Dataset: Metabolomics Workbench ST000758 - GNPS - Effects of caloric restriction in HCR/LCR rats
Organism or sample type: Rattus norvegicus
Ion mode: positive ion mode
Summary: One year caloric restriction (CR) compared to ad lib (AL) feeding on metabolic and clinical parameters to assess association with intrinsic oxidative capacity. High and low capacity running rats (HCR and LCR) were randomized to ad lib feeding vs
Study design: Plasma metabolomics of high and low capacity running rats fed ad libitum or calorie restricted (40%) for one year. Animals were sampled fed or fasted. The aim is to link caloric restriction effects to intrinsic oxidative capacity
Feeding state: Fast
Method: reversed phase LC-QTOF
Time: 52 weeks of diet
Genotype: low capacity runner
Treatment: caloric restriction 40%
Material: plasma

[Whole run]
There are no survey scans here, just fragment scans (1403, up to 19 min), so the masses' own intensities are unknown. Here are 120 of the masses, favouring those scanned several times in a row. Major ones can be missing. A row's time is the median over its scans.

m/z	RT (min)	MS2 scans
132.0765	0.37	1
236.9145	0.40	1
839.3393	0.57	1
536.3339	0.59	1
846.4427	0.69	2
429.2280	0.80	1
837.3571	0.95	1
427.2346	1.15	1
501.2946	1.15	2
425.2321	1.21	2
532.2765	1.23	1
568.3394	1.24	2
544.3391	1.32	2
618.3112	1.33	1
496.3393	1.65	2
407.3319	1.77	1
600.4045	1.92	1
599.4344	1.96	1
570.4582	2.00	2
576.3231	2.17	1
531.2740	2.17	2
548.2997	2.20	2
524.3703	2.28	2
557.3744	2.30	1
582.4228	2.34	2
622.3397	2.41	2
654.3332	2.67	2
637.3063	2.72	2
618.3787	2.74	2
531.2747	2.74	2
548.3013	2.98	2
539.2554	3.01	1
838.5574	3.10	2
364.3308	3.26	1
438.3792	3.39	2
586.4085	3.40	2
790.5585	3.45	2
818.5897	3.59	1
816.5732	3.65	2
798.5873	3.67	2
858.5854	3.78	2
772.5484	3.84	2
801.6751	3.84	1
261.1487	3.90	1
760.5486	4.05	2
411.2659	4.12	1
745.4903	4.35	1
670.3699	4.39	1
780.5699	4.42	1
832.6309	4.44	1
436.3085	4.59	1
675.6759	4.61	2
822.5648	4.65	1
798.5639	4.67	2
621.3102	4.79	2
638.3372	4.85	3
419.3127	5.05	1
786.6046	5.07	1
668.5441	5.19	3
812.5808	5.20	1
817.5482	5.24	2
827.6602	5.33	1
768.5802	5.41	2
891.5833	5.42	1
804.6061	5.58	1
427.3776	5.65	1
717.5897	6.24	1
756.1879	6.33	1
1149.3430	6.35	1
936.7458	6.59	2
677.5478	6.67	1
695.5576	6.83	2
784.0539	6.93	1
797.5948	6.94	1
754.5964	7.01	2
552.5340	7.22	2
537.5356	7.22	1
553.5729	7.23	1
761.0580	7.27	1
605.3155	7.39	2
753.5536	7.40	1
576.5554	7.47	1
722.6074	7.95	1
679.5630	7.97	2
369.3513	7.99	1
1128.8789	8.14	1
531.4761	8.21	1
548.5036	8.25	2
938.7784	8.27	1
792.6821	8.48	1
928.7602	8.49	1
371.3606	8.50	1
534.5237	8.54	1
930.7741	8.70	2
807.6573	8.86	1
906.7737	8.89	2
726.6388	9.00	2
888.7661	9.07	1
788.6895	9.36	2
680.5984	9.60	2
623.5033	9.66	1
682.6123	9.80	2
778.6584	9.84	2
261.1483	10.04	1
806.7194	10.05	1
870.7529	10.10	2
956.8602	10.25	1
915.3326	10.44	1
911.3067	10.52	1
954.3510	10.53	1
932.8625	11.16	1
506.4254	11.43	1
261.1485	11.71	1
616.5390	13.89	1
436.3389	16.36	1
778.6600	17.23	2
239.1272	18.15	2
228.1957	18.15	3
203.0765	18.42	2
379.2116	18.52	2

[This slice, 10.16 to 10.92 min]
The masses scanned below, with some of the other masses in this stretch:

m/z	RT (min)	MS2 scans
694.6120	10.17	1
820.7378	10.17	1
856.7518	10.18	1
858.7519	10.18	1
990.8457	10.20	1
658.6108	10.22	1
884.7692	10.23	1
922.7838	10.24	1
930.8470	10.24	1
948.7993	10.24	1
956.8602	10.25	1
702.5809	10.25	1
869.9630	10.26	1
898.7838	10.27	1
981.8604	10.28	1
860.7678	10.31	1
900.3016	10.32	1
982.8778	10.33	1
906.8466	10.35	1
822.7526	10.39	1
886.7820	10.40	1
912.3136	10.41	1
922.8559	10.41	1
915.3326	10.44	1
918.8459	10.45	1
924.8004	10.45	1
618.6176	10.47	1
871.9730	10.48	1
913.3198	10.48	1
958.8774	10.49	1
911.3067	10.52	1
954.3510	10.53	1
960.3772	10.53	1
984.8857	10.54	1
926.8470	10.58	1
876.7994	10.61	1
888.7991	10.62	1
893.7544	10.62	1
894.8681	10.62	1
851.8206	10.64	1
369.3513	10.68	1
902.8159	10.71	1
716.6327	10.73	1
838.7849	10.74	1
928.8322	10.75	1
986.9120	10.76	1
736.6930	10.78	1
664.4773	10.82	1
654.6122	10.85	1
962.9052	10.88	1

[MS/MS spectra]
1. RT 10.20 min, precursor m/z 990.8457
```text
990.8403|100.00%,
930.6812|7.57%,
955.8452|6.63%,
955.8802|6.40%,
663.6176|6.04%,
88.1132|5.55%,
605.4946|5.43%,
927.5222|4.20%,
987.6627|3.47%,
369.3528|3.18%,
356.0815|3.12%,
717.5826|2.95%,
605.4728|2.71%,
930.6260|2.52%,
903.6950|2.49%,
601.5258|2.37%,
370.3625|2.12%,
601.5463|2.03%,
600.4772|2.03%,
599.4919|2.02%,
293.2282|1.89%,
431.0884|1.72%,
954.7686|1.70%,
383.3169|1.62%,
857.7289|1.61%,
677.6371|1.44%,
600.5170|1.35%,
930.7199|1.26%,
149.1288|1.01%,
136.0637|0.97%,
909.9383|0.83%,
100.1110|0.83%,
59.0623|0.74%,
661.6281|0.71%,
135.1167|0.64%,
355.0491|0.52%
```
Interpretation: Low-mass fragments fit 149.1288 C6H17N2O2+, 135.1167 C10H15+.

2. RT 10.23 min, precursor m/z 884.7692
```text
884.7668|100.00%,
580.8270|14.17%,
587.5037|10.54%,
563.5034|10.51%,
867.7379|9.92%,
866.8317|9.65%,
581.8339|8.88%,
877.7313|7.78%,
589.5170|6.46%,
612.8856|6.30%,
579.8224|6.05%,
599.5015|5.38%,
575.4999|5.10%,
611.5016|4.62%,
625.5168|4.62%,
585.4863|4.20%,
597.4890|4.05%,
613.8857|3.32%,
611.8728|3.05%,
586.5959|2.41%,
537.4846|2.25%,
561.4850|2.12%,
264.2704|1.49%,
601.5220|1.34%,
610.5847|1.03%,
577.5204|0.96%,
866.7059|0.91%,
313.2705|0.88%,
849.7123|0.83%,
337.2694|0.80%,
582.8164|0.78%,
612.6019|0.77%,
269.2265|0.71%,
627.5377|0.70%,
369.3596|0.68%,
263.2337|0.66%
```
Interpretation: triacylglycerol; TG 53:5; C56H98O6; [M+NH4]+.
Peak assignments: 884.7668 C56H102NO6+ precursor; 627.5377 C41H71O4+; 625.5168 C41H69O4+; 611.5016 C40H67O4+; 601.5220 C39H69O4+; 599.5015 C39H67O4+; 597.4890 C39H65O4+; 589.5170 C38H69O4+; 587.5037 C38H67O4+; 586.5959 C40H76NO+; 585.4863 C38H65O4+; 577.5204 C37H69O4+; 563.5034 C36H67O4+; 269.2265 C20H29+; 264.2704 C18H34N+

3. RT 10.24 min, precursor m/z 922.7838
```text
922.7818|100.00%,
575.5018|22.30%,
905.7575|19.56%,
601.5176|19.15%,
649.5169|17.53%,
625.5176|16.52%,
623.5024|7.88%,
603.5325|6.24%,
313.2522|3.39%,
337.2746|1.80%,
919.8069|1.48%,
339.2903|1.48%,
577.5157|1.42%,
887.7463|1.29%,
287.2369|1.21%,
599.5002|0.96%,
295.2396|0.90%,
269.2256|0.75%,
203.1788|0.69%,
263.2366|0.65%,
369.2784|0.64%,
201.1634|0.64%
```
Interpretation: [M+NH4]+ of TG 56:7, C59H100O6 (rule-based lipid annotation). Only the total of carbons and double bonds is known.
Peak assignments: 922.7818 C59H104NO6+ precursor; 905.7575 C59H101O6+ (loss of NH3); 887.7463 C59H99O5+ (loss of H2O + NH3); 649.5169 C43H69O4+; 625.5176 C41H69O4+; 623.5024 C41H67O4+; 603.5325 C39H71O4+; 601.5176 C39H69O4+; 575.5018 C37H67O4+; 339.2903 C21H39O3+; 337.2746 C21H37O3+; 313.2522 C22H33O+; 287.2369 C20H31O+

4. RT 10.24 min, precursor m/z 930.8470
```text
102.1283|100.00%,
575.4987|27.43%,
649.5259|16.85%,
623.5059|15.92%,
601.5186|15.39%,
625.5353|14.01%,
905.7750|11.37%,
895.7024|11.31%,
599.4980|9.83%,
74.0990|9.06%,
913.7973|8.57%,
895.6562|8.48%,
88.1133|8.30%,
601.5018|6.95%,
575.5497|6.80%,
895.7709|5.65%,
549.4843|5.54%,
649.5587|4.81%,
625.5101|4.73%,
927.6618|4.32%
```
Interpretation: The ion is C59H112NO6+.
Peak assignments: 649.5259 C39H71NO6+•; 601.5186 C39H69O4+

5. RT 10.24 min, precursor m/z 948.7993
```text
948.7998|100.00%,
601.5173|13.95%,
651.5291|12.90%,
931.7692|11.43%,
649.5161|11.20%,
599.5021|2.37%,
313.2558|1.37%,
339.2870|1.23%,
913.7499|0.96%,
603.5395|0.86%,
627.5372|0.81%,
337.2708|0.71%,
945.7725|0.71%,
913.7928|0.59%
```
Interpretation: The ion is C61H106NO6+.

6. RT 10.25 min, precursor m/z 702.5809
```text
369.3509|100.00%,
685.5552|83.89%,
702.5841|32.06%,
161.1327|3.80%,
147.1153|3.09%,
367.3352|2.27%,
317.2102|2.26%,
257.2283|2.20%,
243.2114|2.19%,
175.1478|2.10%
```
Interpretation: A weak lead: CE 20:6;O, C47H72O3, [M+NH4]+.
Peak assignments: 702.5841 C47H76NO3+ precursor; 685.5552 C47H73O3+ (loss of NH3); 369.3509 C27H45+

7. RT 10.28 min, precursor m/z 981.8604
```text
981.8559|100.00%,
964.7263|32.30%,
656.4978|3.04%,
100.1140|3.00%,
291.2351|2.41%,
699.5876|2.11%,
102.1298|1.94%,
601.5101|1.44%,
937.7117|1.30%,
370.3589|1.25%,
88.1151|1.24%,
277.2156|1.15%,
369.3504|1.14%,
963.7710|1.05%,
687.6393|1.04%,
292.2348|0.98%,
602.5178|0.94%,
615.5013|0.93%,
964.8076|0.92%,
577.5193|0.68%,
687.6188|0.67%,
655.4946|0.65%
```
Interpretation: Ion formula probably C62H113N2O6+. This ion alone may not settle the call.

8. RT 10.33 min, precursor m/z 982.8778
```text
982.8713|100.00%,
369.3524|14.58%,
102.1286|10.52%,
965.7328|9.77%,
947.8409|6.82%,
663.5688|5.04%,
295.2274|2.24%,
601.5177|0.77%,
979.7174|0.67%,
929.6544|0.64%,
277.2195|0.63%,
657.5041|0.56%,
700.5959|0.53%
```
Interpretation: Mass differences fit H2O + NH3 to 947.8409. Low-mass fragments fit 102.1286 C6H16N+.

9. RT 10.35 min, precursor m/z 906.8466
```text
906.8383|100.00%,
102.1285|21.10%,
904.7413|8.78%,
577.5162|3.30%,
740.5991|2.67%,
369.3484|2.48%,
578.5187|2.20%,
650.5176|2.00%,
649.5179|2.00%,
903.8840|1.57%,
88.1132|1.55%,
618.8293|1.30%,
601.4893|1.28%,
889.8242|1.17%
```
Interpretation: The ion is C57H112NO6+. Class: Glycerolipids.
Peak assignments: 889.8242 C57H109O6+ (loss of NH3)

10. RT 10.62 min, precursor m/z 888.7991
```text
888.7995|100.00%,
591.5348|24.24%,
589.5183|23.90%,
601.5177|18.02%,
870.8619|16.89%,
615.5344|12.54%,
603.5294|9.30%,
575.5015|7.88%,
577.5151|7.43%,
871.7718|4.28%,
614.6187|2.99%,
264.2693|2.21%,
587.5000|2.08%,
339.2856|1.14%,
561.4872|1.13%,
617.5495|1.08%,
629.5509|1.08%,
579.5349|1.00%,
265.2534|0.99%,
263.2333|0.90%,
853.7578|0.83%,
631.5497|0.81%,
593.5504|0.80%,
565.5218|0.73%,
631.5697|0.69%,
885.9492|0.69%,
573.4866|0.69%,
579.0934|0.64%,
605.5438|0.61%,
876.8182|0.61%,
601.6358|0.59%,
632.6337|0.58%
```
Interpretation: [M+NH4]+ of TG 53:3, C56H102O6 (rule-based lipid annotation). Sum composition; the individual chains are not resolved.
Peak assignments: 888.7995 C56H106NO6+ precursor; 871.7718 C56H103O6+ (loss of NH3); 629.5509 C41H73O4+; 617.5495 C40H73O4+; 615.5344 C40H71O4+; 601.5177 C39H69O4+; 591.5348 C38H71O4+; 589.5183 C38H69O4+; 579.5349 C37H71O4+; 575.5015 C37H67O4+; 561.4872 C36H65O4+; 265.2534 C18H33O+; 264.2693 C18H34N+

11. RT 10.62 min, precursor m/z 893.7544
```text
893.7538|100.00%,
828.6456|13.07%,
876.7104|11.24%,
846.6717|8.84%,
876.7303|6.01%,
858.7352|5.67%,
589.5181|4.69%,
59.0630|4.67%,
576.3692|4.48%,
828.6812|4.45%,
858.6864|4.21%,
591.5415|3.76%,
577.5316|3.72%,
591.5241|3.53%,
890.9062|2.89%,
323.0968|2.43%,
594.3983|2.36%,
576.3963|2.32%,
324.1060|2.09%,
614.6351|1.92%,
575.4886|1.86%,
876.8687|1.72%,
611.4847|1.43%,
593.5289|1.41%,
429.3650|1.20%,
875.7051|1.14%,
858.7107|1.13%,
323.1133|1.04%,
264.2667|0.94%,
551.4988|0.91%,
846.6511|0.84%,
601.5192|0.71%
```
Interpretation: Elutes with scan 10, and together they fit one molecule, C56H102O6, as [M+NH4]+ there and [M+Na]+ here. The ion is then C56H102NaO6+.

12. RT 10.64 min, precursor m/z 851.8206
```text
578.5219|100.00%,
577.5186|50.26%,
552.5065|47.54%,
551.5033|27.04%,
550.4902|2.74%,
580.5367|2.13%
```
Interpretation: Ion formula probably C54H108NO5+. What was isolated is the M+1 isotope of that ion.

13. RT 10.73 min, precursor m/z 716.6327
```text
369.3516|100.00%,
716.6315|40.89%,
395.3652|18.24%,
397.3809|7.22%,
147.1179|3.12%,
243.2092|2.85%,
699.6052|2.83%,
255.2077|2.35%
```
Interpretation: Lipid: CE 22:5 (C49H78O2, [M+NH4]+).
Peak assignments: 716.6315 C49H82NO2+ precursor; 369.3516 C27H45+

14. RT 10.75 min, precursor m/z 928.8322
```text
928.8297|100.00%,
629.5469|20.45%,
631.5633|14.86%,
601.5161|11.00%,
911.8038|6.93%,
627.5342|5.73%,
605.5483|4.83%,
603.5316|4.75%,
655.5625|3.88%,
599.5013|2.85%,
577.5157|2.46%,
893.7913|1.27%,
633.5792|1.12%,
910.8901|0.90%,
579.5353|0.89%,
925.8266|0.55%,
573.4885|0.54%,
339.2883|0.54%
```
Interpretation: Level 3: TG 56:4 | C59H106O6 | [M+NH4]+. Only the total of carbons and double bonds is known.
Peak assignments: 928.8297 C59H110NO6+ precursor; 911.8038 C59H107O6+ (loss of NH3); 633.5792 C41H77O4+; 627.5342 C41H71O4+; 605.5483 C39H73O4+; 599.5013 C39H67O4+; 579.5353 C37H71O4+

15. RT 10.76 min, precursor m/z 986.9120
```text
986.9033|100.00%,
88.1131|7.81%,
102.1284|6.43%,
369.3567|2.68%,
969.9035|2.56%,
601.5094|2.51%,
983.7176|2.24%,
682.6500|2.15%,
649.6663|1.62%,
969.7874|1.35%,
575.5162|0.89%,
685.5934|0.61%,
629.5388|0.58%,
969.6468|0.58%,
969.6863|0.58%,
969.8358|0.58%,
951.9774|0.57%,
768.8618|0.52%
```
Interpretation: Low-mass fragments fit 102.1284 C6H16N+, 88.1131 C5H14N+.

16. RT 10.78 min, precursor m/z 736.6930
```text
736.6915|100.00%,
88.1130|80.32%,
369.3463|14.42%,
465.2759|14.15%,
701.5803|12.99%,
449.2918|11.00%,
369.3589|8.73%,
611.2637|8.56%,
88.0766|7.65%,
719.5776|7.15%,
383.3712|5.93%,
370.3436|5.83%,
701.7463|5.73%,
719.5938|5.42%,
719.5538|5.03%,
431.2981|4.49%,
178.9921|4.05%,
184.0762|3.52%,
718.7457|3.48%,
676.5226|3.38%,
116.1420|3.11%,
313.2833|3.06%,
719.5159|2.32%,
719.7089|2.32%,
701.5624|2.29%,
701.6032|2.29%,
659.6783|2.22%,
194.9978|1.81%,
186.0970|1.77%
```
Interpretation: Low-mass fragments fit 88.1130 C5H14N+, 88.0766 C4H10NO+.

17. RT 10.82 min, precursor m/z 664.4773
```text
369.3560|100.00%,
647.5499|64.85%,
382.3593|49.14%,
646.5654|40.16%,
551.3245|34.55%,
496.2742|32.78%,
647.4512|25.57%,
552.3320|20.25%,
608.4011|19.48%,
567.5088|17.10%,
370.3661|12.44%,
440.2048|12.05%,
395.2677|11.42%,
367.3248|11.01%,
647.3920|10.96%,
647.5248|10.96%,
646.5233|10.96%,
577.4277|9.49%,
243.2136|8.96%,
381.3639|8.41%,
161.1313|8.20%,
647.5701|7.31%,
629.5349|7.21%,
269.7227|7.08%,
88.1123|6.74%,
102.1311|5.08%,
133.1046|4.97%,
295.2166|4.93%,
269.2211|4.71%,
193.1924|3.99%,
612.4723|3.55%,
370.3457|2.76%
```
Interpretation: Mass differences fit NH3 to 647.4512. Low-mass fragments fit 88.1123 C5H14N+.

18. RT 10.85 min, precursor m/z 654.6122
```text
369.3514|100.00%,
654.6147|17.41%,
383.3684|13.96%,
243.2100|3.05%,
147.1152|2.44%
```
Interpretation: [M+NH4]+ of CE 17:1, C44H76O2.
Peak assignments: 654.6147 C44H80NO2+ precursor; 383.3684 C28H47+; 369.3514 C27H45+

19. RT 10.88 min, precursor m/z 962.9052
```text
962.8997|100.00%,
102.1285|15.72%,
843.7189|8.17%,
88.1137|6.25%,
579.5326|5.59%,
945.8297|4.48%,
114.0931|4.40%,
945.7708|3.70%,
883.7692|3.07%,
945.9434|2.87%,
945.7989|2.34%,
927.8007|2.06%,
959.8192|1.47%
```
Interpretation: Ion formula probably C61H120NO6+. A better scan would help confirm this.

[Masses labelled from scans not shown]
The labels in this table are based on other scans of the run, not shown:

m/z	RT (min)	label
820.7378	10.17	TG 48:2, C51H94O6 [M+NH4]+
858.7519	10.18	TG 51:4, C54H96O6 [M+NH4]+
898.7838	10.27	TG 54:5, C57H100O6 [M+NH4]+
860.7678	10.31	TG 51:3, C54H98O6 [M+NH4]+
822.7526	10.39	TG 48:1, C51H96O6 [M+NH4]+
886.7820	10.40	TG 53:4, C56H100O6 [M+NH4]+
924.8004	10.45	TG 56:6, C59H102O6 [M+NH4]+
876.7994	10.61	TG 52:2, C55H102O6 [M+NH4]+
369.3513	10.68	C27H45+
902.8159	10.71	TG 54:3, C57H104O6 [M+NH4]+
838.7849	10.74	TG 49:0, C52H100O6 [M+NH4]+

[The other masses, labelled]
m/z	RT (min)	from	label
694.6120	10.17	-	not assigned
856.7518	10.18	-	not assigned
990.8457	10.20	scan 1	not assigned
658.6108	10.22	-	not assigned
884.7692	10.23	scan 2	TG 53:5, C56H98O6 [M+NH4]+
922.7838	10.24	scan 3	TG 56:7, C59H100O6 [M+NH4]+
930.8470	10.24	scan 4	C59H112NO6+
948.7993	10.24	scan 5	probably C61H106NO6+
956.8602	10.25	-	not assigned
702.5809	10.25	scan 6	tentatively CE 20:6;O, C47H72O3 [M+NH4]+
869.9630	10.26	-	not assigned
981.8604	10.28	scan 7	tentatively C62H113N2O6+
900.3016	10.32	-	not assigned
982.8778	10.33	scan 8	not assigned
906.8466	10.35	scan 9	C57H112NO6+
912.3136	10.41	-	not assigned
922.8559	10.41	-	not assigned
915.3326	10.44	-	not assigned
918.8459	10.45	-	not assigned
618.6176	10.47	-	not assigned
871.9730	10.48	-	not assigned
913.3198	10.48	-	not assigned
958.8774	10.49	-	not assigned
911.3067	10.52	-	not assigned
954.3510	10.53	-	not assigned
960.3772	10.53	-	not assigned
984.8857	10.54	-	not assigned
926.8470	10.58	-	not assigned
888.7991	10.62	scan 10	TG 53:3, C56H102O6 [M+NH4]+
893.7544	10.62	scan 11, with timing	probably [M+Na]+ of the molecule that gives 888.7991 (TG 53:3)
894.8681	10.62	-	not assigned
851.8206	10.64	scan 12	perhaps an isotope peak of C54H108NO5+
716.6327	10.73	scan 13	CE 22:5, C49H78O2 [M+NH4]+
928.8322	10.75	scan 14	TG 56:4, C59H106O6 [M+NH4]+
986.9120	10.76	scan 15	not assigned
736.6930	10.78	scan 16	not assigned
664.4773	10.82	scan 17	not assigned
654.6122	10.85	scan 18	CE 17:1, C44H76O2 [M+NH4]+
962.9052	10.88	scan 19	tentatively C61H120NO6+

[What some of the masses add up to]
- At 10.62 min, 2 masses probably come from one molecule, TG 53:3 (C56H102O6): 888.7991 [M+NH4]+ and 893.7544 [M+Na]+.